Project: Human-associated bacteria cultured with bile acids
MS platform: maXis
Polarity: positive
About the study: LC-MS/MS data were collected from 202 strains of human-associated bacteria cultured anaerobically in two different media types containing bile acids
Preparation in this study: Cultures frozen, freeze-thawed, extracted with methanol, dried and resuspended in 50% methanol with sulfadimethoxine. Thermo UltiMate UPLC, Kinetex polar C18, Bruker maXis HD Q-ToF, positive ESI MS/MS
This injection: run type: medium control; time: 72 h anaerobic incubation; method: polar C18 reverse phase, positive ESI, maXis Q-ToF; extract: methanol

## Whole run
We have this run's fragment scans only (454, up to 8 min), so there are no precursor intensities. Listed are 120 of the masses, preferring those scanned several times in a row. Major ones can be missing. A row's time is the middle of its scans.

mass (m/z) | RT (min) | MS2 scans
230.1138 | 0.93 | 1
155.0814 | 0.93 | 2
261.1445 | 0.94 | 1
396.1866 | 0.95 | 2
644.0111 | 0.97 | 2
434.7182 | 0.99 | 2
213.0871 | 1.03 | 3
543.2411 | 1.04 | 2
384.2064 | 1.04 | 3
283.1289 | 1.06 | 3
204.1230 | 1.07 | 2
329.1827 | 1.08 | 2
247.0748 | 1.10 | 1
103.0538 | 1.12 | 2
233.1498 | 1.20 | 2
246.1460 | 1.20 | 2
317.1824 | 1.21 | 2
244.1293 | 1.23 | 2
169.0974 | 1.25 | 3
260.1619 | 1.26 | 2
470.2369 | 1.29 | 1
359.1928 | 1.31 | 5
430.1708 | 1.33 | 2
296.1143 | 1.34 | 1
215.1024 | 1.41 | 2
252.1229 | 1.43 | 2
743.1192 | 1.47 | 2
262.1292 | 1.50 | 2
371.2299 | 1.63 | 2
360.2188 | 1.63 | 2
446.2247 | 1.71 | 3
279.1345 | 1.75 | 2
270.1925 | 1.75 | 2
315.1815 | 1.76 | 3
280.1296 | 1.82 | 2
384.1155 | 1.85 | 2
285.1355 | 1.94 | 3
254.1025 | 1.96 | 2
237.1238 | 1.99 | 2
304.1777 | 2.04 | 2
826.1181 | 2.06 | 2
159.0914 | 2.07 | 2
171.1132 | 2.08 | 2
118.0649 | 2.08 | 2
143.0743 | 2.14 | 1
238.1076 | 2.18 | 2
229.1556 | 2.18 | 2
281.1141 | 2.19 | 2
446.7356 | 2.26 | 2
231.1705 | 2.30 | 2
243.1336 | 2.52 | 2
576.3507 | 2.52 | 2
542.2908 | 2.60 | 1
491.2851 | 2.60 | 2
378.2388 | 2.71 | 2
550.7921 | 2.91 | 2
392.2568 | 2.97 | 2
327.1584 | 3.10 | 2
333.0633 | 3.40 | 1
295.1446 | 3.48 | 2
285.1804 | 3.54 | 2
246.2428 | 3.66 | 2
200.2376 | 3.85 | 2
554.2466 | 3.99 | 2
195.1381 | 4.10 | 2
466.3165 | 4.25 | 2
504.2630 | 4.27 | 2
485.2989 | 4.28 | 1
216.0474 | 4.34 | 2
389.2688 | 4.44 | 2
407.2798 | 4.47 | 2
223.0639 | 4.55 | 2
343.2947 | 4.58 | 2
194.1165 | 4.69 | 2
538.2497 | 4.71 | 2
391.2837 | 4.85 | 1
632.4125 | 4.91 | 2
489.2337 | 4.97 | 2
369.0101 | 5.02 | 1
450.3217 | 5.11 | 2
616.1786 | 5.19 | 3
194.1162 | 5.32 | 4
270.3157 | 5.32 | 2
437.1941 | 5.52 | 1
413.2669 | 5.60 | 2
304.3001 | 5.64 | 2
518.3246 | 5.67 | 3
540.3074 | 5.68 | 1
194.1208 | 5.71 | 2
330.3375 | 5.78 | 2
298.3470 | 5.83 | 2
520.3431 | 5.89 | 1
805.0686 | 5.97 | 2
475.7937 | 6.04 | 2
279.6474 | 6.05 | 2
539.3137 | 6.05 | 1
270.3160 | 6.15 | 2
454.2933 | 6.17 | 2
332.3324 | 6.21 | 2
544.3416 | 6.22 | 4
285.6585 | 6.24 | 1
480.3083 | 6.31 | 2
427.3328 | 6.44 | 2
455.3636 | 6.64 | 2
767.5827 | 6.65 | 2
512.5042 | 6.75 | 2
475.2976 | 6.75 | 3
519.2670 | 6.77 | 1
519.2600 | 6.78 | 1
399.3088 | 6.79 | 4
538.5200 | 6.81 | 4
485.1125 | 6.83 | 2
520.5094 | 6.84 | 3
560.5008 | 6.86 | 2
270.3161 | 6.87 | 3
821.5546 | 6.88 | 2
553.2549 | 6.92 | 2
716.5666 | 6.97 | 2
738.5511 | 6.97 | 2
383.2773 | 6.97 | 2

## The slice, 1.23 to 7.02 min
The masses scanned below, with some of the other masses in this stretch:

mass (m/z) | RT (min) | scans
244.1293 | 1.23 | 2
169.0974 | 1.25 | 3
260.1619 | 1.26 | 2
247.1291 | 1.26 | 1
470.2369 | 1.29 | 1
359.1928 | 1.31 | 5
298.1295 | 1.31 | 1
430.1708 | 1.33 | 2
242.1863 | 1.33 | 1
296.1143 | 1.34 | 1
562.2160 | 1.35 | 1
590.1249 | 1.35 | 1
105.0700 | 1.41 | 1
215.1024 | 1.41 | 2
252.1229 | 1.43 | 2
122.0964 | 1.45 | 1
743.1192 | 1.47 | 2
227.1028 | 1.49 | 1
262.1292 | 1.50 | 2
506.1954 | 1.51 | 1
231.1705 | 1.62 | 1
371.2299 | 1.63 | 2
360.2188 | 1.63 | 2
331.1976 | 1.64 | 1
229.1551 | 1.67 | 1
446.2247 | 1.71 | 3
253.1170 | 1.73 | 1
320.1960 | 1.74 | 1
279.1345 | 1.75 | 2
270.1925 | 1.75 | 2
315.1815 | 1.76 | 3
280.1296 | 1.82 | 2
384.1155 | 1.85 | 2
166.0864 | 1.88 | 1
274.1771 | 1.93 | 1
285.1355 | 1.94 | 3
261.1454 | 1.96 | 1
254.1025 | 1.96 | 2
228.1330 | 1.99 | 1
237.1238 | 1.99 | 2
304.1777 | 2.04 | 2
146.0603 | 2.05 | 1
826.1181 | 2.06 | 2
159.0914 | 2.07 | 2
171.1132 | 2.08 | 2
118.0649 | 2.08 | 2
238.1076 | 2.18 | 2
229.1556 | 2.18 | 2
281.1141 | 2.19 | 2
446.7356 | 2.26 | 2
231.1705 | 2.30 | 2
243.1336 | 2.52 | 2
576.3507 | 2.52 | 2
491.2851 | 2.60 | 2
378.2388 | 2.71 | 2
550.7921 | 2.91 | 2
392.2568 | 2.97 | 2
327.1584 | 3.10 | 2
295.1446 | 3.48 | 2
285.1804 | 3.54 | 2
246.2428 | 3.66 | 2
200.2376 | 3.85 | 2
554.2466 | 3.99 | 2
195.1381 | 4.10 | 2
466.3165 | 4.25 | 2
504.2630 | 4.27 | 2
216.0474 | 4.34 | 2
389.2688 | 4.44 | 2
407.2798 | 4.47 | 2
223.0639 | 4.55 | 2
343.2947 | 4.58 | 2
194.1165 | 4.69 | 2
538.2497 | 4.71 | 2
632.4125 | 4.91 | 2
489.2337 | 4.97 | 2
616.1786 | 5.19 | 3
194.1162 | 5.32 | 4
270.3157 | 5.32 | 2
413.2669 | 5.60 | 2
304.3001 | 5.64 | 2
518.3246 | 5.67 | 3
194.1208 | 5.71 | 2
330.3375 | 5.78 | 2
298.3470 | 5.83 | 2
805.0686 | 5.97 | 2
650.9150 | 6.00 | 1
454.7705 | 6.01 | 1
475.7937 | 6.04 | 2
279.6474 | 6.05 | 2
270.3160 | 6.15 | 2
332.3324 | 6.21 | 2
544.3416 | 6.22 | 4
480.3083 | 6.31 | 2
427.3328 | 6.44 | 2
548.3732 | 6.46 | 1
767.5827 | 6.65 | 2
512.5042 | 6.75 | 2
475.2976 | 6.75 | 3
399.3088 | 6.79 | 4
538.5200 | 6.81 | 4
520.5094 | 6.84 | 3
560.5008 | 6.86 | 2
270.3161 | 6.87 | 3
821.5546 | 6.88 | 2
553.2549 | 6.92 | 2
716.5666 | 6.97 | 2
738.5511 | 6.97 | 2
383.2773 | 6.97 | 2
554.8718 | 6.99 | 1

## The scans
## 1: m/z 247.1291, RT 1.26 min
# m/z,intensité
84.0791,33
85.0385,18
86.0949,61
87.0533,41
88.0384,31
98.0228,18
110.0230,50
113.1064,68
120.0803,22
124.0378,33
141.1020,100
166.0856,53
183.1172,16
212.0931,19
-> [M+H]+ of C10H18N2O5; a weak lead is aspartylleucine, CC(C)CC(NC(=O)C(N)CC(=O)O)C(=O)O or something close to it. Confidence 0.55. Class: Carboxylic acids and derivatives.
Peak formulas, by exact mass: 166.0856 C9H12NO2+; 141.1020 C7H13N2O+; 120.0803 C8H10N+; 113.1064 C6H13N2+; 110.0230 C5H4NO2+; 98.0228 C4H4NO2+; 88.0384 C3H6NO2+; 85.0385 C3H5N2O+

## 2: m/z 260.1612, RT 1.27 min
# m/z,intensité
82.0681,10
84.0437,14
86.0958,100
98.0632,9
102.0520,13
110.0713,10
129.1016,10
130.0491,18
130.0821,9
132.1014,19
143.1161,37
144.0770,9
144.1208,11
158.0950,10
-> C11H22N3O4+; most likely C11H21N3O4 as [M+H]+. No structure assigned. Confidence 0.82. Class: Carboxylic acids and derivatives.
Structure candidates for C11H21N3O4 [M+H]+, most likely first: Gly-Ile-Ala, CCC(C)C(NC(=O)CN)C(=O)NC(C)C(=O)O 34%; Leucyl-Gamma-glutamate, CC(C)CC(N)C(=O)NC(=O)CCC(N)C(=O)O 6%; Gly-Leu-Ala, CC(C)CC(NC(=O)CN)C(=O)NC(C)C(=O)O 4%; none of these 56%
Peak formulas, by exact mass: 144.0770 C5H10N3O2+; 132.1014 C6H14NO2+; 130.0491 C5H8NO3+; 129.1016 C6H13N2O+; 110.0713 C5H8N3+; 86.0958 C5H12N+; 84.0437 C4H6NO+

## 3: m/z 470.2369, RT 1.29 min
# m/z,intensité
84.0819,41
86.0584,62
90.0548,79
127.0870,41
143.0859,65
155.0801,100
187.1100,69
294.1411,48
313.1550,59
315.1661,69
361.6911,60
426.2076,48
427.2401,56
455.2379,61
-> Fragments with one fitting formula: 143.0859 C11H11+, 127.0870 C6H11N2O+, 90.0548 C3H8NO2+. Formula: undetermined. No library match.

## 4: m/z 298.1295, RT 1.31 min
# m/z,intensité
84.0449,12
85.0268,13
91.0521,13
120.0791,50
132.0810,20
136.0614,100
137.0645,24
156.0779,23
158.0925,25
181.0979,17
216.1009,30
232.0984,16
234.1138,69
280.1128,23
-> Composition C14H20NO6+; not identified further. A better scan would help confirm this.

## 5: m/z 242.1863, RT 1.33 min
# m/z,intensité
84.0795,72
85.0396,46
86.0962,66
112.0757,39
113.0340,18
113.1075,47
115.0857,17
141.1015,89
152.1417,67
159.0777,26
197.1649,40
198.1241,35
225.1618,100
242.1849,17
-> Tentative composition C12H24N3O2+. Confidence 0.69.
Structure candidates for C12H23N3O2 [M+H]+, most likely first: 3-(4-aminobutyl)-6-(2-methylpropyl)piperazine-2,5-dione, CC(C)CC1NC(=O)C(CCCCN)NC1=O 32%; 3-(4-aminobutyl)-6-[(2S)-butan-2-yl]piperazine-2,5-dione, CCC(C)C1NC(=O)C(CCCCN)NC1=O (in silico) 5%; none of these 63%
Peak formulas, by exact mass: 242.1849 precursor; 198.1241 C9H16N3O2+ (loss of C3H8); 197.1649 C11H21N2O+ (loss of CH3NO); 141.1015 C7H13N2O+; 115.0857 C5H11N2O+; 113.1075 C6H13N2+; 113.0340 C4H5N2O2+; 112.0757 C6H10NO+; 86.0962 C5H12N+; 85.0396 C3H5N2O+

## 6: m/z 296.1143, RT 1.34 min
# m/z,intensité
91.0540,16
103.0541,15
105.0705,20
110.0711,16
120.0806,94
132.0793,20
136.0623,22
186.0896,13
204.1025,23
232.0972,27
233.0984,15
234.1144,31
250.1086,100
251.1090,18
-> Composition C14H18NO6+; not identified further.

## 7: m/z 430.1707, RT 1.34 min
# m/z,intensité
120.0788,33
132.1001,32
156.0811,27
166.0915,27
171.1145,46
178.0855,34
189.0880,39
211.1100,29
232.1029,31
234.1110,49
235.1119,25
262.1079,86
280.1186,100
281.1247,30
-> C19H28NO10+; most likely C19H27NO10 as [M+H]+. No structure assigned. A better scan would help confirm this. Confidence 0.90.
Peak formulas, by exact mass: 280.1186 C14H18NO5+; 262.1079 C14H16NO4+; 235.1119 C17H15O+; 234.1110 C13H16NO3+; 211.1100 C15H15O+; 178.0855 C10H12NO2+; 156.0811 C11H10N+

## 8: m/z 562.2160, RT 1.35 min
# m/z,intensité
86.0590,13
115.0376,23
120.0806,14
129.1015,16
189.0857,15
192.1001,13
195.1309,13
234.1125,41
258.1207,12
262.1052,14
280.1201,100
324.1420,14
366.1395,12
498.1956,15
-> Tentative composition C24H36NO14+. A better scan would help confirm this.

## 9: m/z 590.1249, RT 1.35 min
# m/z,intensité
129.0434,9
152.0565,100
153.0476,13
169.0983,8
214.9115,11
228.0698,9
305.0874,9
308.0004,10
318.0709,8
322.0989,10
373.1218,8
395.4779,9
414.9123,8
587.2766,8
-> Tentative composition C19H25N7O13P+. Confidence 0.61.
Structure candidates for C19H24N7O13P [M+H]+, most likely first: Nc1nc2c(ncn2C2OC(CO)C(OP(=O)(O)OCC3OC(n4ccc(=O)[nH]c4=O)C(O)C3O)C2O)c(=O)[nH]1 20%; N=c1nc(O)c2ncn(C3OC(COP(=O)(O)OC4C(O)C(CO)OC4n4ccc(O)nc4=O)C(O)C3O)c2[nH]1 13%; Nc1nc2c(ncn2C2OC(COP(=O)(O)OC3C(CO)OC(n4ccc(=O)[nH]c4=O)C3O)C(O)C2O)c(=O)[nH]1 7%; none of these 60%
Peak formulas, by exact mass: 169.0983 C6H18O3P+; 152.0565 C5H6N5O+

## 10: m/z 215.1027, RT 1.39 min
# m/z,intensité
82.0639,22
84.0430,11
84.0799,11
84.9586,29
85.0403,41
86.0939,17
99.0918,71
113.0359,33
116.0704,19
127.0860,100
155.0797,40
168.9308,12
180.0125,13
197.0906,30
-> C9H15N2O4+; most likely C9H14N2O4 as [M+H]+. No structure assigned. Confidence 0.76. Class: Carboxylic acids and derivatives.
Peak formulas, by exact mass: 197.0906 C9H13N2O3+ (loss of H2O); 127.0860 C6H11N2O+ (loss of C3H4O3); 116.0704 C5H10NO2+ (loss of C4H5NO2); 99.0918 C5H11N2+; 85.0403 C3H5N2O+; 84.0799 C5H10N+

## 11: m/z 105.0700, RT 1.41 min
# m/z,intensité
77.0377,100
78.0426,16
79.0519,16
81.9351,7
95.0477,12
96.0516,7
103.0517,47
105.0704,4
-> C8H9+; most likely C8H10O as [M+H-H2O]+. No structure assigned. A better scan would help confirm this. Confidence 0.85.
Structure candidates for C8H10O [M+H-H2O]+, most likely first: 2-Phenylethanol, OCCc1ccccc1 33%; 1-Phenylethanol, CC(O)c1ccccc1 6%; 4-Methylbenzyl alcohol, Cc1ccc(CO)cc1 3%; none of these 58%
Peak formulas, by exact mass: 105.0704 precursor; 77.0377 C6H5+ (loss of C2H4)

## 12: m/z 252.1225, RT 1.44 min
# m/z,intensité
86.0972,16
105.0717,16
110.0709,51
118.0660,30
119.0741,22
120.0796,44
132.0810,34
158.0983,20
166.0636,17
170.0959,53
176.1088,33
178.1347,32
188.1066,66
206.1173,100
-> C13H18NO4+; most likely C13H17NO4 as [M+H]+. No structure assigned. A better scan would help confirm this. Confidence 0.73.
Structure candidates for C13H17NO4 [M+H]+, most likely first: Dimethachlor OXA, COCCN(C(=O)C(=O)O)c1c(C)cccc1C 12%; 2-hydroxy-3-(4-morpholin-4-ylphenyl)propanoic acid, O=C(O)C(O)Cc1ccc(N2CCOCC2)cc1 5%; none of these 83%
Peak formulas, by exact mass: 206.1173 C12H16NO2+ (loss of CH2O2); 188.1066 C12H14NO+ (loss of CH2O2 + H2O); 178.1347 C12H18O+•; 170.0959 C12H12N+; 132.0810 C9H10N+; 120.0796 C8H10N+; 86.0972 C5H12N+

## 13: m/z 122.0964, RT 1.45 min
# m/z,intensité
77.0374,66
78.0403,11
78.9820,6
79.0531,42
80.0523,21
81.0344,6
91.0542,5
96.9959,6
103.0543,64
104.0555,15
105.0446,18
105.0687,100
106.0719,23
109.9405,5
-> Tentative composition C8H12N+. A better scan would help confirm this.

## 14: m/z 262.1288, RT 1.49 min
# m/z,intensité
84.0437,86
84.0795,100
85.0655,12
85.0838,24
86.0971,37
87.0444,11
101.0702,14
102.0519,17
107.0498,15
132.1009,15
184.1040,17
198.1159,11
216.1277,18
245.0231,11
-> Tentative composition C11H20NO6+.

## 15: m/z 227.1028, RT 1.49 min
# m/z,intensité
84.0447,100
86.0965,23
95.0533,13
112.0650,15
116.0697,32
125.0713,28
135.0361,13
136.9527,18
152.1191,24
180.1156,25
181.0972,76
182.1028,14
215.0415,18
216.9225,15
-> C10H15N2O4+; most likely C10H14N2O4 as [M+H]+. No structure assigned. Confidence 0.90. Class: Carboxylic acids and derivatives.
Structure candidates for C10H14N2O4 [M+H]+, most likely first: Carbidopa, CC(Cc1ccc(O)c(O)c1)(NN)C(=O)O 7%; Cyclo(Pro-Glu), O=C(O)CCC1NC(=O)C2CCCN2C1=O 4%; none of these 89%
Peak formulas, by exact mass: 181.0972 C9H13N2O2+ (loss of CH2O2); 125.0713 C6H9N2O+; 116.0697 C5H10NO2+; 86.0965 C5H12N+; 84.0447 C4H6NO+

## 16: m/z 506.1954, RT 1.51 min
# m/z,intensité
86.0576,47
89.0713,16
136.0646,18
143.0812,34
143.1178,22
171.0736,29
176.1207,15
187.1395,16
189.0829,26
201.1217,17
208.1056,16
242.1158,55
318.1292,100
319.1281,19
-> Fragments with one fitting formula: 143.1178 C7H15N2O+, 143.0812 C6H11N2O2+, 89.0713 C3H9N2O+. Formula: undetermined. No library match.

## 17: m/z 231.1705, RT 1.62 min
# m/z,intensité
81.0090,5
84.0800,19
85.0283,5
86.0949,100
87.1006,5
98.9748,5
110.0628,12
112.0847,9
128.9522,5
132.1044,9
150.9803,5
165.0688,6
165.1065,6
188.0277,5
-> C11H23N2O3+; most likely C11H22N2O3 as [M+H]+. No structure assigned. Some main peaks are unassigned, so the spectrum may be mixed.

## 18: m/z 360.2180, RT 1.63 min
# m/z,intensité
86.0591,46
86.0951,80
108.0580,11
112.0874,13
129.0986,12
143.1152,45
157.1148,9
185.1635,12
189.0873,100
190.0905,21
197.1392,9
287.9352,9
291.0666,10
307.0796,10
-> Tentative composition C21H30NO4+. A better scan would help confirm this. Some main peaks are unassigned, so the spectrum may be mixed.

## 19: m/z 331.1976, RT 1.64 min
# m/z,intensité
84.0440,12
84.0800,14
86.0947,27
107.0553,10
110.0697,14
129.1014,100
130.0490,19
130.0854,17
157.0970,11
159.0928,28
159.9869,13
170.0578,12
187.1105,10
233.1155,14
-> Tentative composition C14H27N4O5+. Confidence 0.52.
Structure candidates for C14H26N4O5 [M+H]+, most likely first: CC(=O)NC(CCCCN)C(=O)NC(C)C(=O)NC(C)C(=O)O 16%; CC(NC(=O)CCCCCN)C(=O)NC(C)C(=O)NCC(=O)O 3%; none of these 81%
Peak formulas, by exact mass: 233.1155 C12H15N3O2+•; 157.0970 C7H13N2O2+; 130.0854 C6H12NO2+; 130.0490 C5H8NO3+; 129.1014 C6H13N2O+; 84.0800 C5H10N+; 84.0440 C4H6NO+

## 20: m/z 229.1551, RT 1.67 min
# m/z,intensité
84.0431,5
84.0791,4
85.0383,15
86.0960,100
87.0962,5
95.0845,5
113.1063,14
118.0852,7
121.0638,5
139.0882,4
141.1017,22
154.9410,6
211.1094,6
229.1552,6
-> C11H21N2O3+; most likely C11H20N2O3 as [M+H]+. No structure assigned. A better scan would help confirm this. Confidence 0.75.
Peak formulas, by exact mass: 229.1552 precursor; 141.1017 C7H13N2O+ (loss of C4H8O2); 121.0638 C8H9O+; 118.0852 C5H12NO2+; 113.1063 C6H13N2+; 95.0845 C7H11+; 86.0960 C5H12N+

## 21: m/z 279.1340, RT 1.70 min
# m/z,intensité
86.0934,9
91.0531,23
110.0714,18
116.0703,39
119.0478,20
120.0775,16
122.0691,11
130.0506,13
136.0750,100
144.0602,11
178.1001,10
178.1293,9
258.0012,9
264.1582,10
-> C14H19N2O4+; most likely C14H18N2O4 as [M+H]+. No structure assigned. Confidence 0.77. Class: Carboxylic acids and derivatives.
Peak formulas, by exact mass: 136.0750 C8H10NO+; 116.0703 C5H10NO2+; 91.0531 C7H7+

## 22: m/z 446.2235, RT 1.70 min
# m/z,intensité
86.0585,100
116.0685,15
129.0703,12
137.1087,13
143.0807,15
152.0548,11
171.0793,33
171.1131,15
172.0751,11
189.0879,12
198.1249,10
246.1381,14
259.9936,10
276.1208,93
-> C18H32N5O8+; most likely C18H31N5O8 as [M+H]+. No structure assigned. A better scan would help confirm this. Confidence 0.87.
Peak formulas, by exact mass: 276.1208 C15H18NO4+; 172.0751 C11H10NO+; 171.1131 C8H15N2O2+; 171.0793 C12H11O+; 152.0548 C4H10NO5+; 143.0807 C6H11N2O2+; 129.0703 C10H9+

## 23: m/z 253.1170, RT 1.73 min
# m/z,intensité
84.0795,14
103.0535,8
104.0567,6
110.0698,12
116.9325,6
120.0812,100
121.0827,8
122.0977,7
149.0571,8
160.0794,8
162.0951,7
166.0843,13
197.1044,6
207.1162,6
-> C12H17N2O4+; most likely C12H16N2O4 as [M+H]+. No structure assigned. A better scan would help confirm this. Confidence 0.85.
Peak formulas, by exact mass: 120.0812 C8H10N+; 103.0535 C8H7+

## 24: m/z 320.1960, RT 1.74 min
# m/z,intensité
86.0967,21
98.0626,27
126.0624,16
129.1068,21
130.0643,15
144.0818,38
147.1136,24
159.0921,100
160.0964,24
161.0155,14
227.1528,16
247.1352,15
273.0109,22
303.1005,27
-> Fragments with one fitting formula: 130.0643 C9H8N+, 86.0967 C5H12N+. Possible markers: 86.0967 (leucine or isoleucine immonium). Formula: undetermined. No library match.

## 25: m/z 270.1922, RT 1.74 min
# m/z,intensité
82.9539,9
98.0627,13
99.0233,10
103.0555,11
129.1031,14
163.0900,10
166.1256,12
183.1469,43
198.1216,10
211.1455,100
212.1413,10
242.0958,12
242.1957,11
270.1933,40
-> Tentative composition C12H24N5O2+.

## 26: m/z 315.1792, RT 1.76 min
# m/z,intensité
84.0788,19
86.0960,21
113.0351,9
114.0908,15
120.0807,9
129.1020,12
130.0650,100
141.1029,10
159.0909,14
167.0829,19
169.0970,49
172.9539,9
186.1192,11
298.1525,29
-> Mass differences fit NH3 to 298.1525. Fragments with one fitting formula: 159.0909 C10H11N2+, 141.1029 C7H13N2O+, 130.0650 C9H8N+, 120.0807 C8H10N+, 86.0960 C5H12N+. Possible markers: 130.0650 (indole methylene), 86.0960 (leucine or isoleucine immonium). Candidate ion formulas, none certain: C15H24N4NaO2+ 0.15. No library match.

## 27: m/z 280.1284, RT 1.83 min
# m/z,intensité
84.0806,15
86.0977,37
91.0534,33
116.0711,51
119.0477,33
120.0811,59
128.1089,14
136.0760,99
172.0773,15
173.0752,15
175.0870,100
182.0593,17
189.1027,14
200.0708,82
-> [M+H]+ of C13H17N3O4; a weak lead is asparaginyl-phenylalanine, NC(=O)CC(N)C(=O)NC(Cc1ccccc1)C(=O)O or something close to it. A better scan would help confirm this. Confidence 0.65.
Structure candidates for C13H17N3O4 [M+H]+, most likely first: asparaginyl-phenylalanine, NC(=O)CC(N)C(=O)NC(Cc1ccccc1)C(=O)O 32%; NC(=O)C(Cc1ccccc1)NC(=O)C(N)CC(=O)O 9%; none of these 59%
Peak formulas, by exact mass: 200.0708 C12H10NO2+; 189.1027 C11H13N2O+ (loss of C2H5NO3); 182.0593 C12H8NO+; 175.0870 C10H11N2O+; 136.0760 C8H10NO+; 120.0811 C8H10N+; 119.0477 C6H5N3+•; 116.0711 C5H10NO2+; 91.0534 C7H7+; 84.0806 C5H10N+

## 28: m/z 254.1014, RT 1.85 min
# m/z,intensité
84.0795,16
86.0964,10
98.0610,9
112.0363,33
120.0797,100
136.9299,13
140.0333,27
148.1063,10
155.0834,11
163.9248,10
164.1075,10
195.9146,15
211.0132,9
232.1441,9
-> C12H16NO5+; most likely C12H15NO5 as [M+H]+. No structure assigned. A better scan would help confirm this. Confidence 0.73.
Peak formulas, by exact mass: 164.1075 C10H14NO+ (loss of C2H2O4); 140.0333 C6H6NO3+; 120.0797 C8H10N+; 86.0964 C5H12N+

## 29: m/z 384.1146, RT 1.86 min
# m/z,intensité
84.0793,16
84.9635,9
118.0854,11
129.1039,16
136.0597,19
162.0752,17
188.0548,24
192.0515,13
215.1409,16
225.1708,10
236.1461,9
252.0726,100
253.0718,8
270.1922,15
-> Tentatively S-N6-succinyladenosine, O=C(O)CC(Nc1ncnc2c1ncn2C1OC(CO)C(O)C1O)C(=O)O (C14H17N5O8, [M+H]+). Confidence 0.53.
Structure candidates for C14H17N5O8 [M+H]+, most likely first: S-N6-succinyladenosine, O=C(O)CC(Nc1ncnc2c1ncn2C1OC(CO)C(O)C1O)C(=O)O 53%; none of these 47%
Peak formulas, by exact mass: 253.0718 C13H9N4O2+; 252.0726 C9H10N5O4+; 192.0515 C7H6N5O2+; 188.0548 C7H10NO5+; 162.0752 C6H12NO4+; 136.0597 C4H10NO4+; 118.0854 C5H12NO2+

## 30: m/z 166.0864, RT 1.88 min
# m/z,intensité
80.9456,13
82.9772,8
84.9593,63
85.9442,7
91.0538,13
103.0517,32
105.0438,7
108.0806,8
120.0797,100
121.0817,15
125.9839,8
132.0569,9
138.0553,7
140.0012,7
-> C9H12NO2+; most likely C9H11NO2 as [M+H]+. No structure assigned. Some main peaks are unassigned, so the spectrum may be mixed.

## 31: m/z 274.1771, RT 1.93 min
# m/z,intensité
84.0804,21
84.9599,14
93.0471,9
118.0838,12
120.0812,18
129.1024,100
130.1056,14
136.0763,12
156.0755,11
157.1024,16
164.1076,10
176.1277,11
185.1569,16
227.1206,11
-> C12H24N3O4+; most likely C12H23N3O4 as [M+H]+. No structure assigned. A better scan would help confirm this. Confidence 0.72.
Structure candidates for C12H23N3O4 [M+H]+, most likely first: Gly-Val-Val, CC(C)C(NC(=O)C(NC(=O)CN)C(C)C)C(=O)O 15%; none of these 85%
Peak formulas, by exact mass: 176.1277 C8H18NO3+ (loss of C4H6N2O); 164.1076 C10H14NO+; 156.0755 C6H10N3O2+; 136.0763 C8H10NO+; 129.1024 C6H13N2O+; 120.0812 C8H10N+; 84.0804 C5H10N+

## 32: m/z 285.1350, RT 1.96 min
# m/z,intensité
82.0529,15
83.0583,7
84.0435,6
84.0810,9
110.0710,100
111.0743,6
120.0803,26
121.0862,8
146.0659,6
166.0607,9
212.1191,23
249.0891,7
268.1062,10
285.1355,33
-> C15H17N4O2+; most likely C15H16N4O2 as [M+H]+. No structure assigned. A better scan would help confirm this. Confidence 0.74.
Structure candidates, most likely first: CYCLO(-HIS-PHE), O=C1NC(Cc2cnc[nH]2)C(=O)NC1Cc1ccccc1 as [M+H]+ 15%; Histidinyl-Phenylalanine, NC(Cc1cnc[nH]1)C(=O)NC(Cc1ccccc1)C(=O)O as [M+H-H2O]+ 3%; none of these 82%
Peak formulas, by exact mass: 285.1355 precursor; 268.1062 C15H14N3O2+ (loss of NH3); 166.0607 C7H8N3O2+; 120.0803 C8H10N+; 110.0710 C5H8N3+; 84.0810 C5H10N+; 84.0435 C4H6NO+

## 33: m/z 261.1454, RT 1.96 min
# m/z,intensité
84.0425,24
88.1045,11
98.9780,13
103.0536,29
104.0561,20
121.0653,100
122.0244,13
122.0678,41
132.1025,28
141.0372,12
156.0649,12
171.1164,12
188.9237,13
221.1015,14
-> Tentative composition C11H21N2O5+. A better scan would help confirm this. Confidence 0.61.
Structure candidates for C11H20N2O5 [M+H]+, most likely first: gamma-Glutamylleucine, CC(C)CC(NC(=O)CCC(N)C(=O)O)C(=O)O 21%; gamma-Glu-Ile, CCC(C)C(NC(=O)CCC(N)C(=O)O)C(=O)O 15%; none of these 64%
Peak formulas, by exact mass: 156.0649 C7H10NO3+; 132.1025 C6H14NO2+; 122.0244 C6H4NO2+; 121.0653 C8H9O+; 103.0536 C8H7+

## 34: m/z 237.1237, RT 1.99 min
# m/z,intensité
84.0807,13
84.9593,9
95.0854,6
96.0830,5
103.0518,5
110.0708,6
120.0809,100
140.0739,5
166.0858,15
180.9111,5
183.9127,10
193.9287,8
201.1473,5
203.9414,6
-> C12H17N2O3+; most likely C12H16N2O3 as [M+H]+. No structure assigned. Confidence 0.85.
Structure candidates for C12H16N2O3 [M+H]+, most likely first: Ala-phe, CC(N)C(=O)NC(Cc1ccccc1)C(=O)O 23%; beta-Ala-Phe, NCCC(=O)NC(Cc1ccccc1)C(=O)O 21%; none of these 56%
Peak formulas, by exact mass: 166.0858 C9H12NO2+ (loss of C3H5NO); 120.0809 C8H10N+; 95.0854 C7H11+; 84.0807 C5H10N+

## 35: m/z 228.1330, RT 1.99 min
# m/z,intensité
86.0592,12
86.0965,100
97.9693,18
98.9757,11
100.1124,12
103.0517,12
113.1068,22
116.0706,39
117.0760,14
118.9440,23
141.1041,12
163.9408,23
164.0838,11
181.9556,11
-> Fragments with one fitting formula: 116.0706 C5H10NO2+, 113.1068 C6H13N2+, 100.1124 C6H14N+, 86.0965 C5H12N+, 86.0592 C4H8NO+. Possible markers: 86.0965 (leucine or isoleucine immonium). Candidate ion formulas, none certain: C10H18N3O3+ 0.29. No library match.

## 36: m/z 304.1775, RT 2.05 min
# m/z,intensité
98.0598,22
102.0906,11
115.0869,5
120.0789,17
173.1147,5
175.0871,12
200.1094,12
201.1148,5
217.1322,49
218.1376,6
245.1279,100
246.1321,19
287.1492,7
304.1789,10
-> Likely N=C(N)NCCCC1NC(=O)C(Cc2ccccc2)NC1=O or a close isomer (C15H21N5O2, [M+H]+). Confidence 0.72. Class: Carboxylic acids and derivatives.
Peak formulas, by exact mass: 304.1789 precursor; 287.1492 C15H19N4O2+ (loss of NH3); 245.1279 C14H17N2O2+ (loss of CH5N3); 217.1322 C13H17N2O+ (loss of C2H5N3O); 175.0871 C10H11N2O+; 115.0869 C5H11N2O+; 102.0906 C5H12NO+; 98.0598 C5H8NO+

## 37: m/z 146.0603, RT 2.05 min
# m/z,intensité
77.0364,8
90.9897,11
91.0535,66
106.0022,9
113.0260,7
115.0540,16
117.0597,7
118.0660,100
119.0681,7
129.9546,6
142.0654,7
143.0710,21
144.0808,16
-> Composition C9H8NO+; not identified further. A better scan would help confirm this.

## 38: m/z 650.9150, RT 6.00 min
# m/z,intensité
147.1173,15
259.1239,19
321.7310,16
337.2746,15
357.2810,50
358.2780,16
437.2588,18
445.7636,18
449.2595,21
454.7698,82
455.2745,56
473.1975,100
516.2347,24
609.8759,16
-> Fragments with one fitting formula: 147.1173 C11H15+. Formula: undetermined. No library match.

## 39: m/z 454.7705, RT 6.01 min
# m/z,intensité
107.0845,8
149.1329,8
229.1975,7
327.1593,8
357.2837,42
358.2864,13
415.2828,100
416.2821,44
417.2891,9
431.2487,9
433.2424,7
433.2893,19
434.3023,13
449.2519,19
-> Fragments with one fitting formula: 149.1329 C11H17+, 107.0845 C8H11+. Formula: undetermined. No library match.

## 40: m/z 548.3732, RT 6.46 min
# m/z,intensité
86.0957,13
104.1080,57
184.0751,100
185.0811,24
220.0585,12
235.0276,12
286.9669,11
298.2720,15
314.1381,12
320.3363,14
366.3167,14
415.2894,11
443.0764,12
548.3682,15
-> Likely the lipid LPC 20:2 (C28H54NO7P, [M+H]+).

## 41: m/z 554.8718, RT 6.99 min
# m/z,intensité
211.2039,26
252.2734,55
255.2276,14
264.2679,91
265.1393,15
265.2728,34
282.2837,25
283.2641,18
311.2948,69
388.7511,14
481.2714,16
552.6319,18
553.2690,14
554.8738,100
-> Formula: undetermined. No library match.

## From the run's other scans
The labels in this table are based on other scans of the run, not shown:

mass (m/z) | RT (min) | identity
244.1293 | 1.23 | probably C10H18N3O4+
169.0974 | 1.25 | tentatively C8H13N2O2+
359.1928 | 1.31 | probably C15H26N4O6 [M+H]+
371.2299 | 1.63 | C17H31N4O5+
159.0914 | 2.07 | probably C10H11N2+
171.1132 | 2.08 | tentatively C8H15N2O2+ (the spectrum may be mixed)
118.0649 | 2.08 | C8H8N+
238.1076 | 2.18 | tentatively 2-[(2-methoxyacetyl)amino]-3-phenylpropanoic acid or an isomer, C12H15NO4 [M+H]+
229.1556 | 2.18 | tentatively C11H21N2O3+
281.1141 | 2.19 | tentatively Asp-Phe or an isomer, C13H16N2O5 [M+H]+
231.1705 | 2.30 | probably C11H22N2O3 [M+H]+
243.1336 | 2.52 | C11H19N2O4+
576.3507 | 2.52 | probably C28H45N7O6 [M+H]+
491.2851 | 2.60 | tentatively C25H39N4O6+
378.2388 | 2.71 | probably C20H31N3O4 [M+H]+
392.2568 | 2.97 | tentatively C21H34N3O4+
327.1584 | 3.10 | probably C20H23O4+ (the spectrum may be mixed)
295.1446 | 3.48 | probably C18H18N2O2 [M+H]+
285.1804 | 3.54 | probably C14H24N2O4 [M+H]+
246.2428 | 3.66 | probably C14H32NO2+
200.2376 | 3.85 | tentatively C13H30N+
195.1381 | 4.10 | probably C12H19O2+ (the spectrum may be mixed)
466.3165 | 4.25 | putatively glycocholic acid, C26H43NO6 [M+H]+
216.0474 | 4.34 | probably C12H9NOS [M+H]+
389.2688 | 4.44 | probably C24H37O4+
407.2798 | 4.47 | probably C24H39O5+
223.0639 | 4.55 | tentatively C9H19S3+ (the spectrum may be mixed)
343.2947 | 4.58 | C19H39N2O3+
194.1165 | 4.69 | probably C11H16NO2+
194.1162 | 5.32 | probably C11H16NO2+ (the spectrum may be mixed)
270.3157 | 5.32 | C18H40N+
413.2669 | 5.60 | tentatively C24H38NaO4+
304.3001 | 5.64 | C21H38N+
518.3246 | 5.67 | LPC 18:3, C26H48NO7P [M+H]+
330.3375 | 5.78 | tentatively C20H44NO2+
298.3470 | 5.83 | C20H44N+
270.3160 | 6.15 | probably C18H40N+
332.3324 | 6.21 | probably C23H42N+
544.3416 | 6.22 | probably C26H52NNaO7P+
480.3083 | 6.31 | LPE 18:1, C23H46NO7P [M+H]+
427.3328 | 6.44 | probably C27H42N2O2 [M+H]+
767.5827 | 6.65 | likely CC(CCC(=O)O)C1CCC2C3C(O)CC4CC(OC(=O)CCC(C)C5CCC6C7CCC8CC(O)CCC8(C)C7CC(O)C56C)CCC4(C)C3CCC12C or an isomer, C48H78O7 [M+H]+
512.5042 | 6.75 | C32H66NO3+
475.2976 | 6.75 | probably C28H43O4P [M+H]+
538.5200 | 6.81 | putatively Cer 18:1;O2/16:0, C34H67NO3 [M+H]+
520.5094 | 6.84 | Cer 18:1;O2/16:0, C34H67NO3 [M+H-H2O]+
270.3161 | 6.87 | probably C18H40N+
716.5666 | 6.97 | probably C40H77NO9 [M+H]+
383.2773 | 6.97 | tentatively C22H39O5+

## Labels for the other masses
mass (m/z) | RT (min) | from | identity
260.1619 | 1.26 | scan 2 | probably C11H21N3O4 [M+H]+
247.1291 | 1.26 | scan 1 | tentatively aspartylleucine or an isomer, C10H18N2O5 [M+H]+
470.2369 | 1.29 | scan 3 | unknown
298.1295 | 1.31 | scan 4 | probably C14H20NO6+
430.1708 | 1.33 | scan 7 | probably C19H27NO10 [M+H]+
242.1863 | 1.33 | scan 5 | tentatively C12H24N3O2+
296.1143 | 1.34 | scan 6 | probably C14H18NO6+
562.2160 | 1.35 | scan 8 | tentatively C24H36NO14+
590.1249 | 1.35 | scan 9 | tentatively C19H25N7O13P+
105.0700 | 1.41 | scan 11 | probably C8H10O [M+H-H2O]+
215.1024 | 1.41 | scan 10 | probably C9H14N2O4 [M+H]+
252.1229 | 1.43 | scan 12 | probably C13H17NO4 [M+H]+
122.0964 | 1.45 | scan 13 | tentatively C8H12N+
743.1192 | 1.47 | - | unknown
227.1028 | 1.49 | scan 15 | probably C10H14N2O4 [M+H]+
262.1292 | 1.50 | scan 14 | tentatively C11H20NO6+
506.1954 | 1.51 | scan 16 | unknown
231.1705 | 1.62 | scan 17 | probably C11H22N2O3 [M+H]+ (the spectrum may be mixed)
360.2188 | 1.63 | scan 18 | tentatively C21H30NO4+ (the spectrum may be mixed)
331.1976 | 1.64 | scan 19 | tentatively C14H27N4O5+
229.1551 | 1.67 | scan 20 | probably C11H20N2O3 [M+H]+
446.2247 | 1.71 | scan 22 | probably C18H31N5O8 [M+H]+
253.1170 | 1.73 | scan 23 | probably C12H16N2O4 [M+H]+
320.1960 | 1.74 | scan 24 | unknown
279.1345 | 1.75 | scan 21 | probably C14H18N2O4 [M+H]+
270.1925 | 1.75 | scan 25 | tentatively C12H24N5O2+
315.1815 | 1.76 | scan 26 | unknown
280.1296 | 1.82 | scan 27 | tentatively asparaginyl-phenylalanine or an isomer, C13H17N3O4 [M+H]+
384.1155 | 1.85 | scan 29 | tentatively S-N6-succinyladenosine, C14H17N5O8 [M+H]+
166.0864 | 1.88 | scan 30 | probably C9H11NO2 [M+H]+ (the spectrum may be mixed)
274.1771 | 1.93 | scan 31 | probably C12H23N3O4 [M+H]+
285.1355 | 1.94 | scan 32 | probably C15H16N4O2 [M+H]+
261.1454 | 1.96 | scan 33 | tentatively C11H21N2O5+
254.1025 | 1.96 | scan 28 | probably C12H15NO5 [M+H]+
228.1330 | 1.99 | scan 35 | unknown
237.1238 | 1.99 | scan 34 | probably C12H16N2O3 [M+H]+
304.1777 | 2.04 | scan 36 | likely N=C(N)NCCCC1NC(=O)C(Cc2ccccc2)NC1=O or an isomer, C15H21N5O2 [M+H]+
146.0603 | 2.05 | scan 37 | probably C9H8NO+
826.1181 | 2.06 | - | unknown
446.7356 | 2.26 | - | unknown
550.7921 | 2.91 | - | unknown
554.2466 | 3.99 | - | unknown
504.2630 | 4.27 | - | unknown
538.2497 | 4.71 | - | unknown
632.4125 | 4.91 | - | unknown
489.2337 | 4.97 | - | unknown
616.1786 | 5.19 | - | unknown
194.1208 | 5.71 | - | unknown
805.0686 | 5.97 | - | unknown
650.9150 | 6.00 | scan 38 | unknown
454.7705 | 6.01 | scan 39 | unknown
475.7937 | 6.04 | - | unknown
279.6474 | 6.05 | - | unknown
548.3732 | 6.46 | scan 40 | likely LPC 20:2, C28H54NO7P [M+H]+
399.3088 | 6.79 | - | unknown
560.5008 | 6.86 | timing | probably [M+Na]+ of the molecule that gives 538.5200 (putatively Cer 18:1;O2/16:0)
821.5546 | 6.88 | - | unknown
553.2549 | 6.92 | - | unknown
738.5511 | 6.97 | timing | probably [M+Na]+ of the molecule that gives 716.5666 (C40H77NO9)
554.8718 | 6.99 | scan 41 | unknown

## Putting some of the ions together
- At 6.81 min, 2 masses probably come from one molecule, putatively Cer 18:1;O2/16:0 (C34H67NO3): 538.5200 [M+H]+ and 560.5008 [M+Na]+.
- At 6.97 min, 2 masses probably come from one molecule, C40H77NO9: 716.5666 [M+H]+ and 738.5511 [M+Na]+.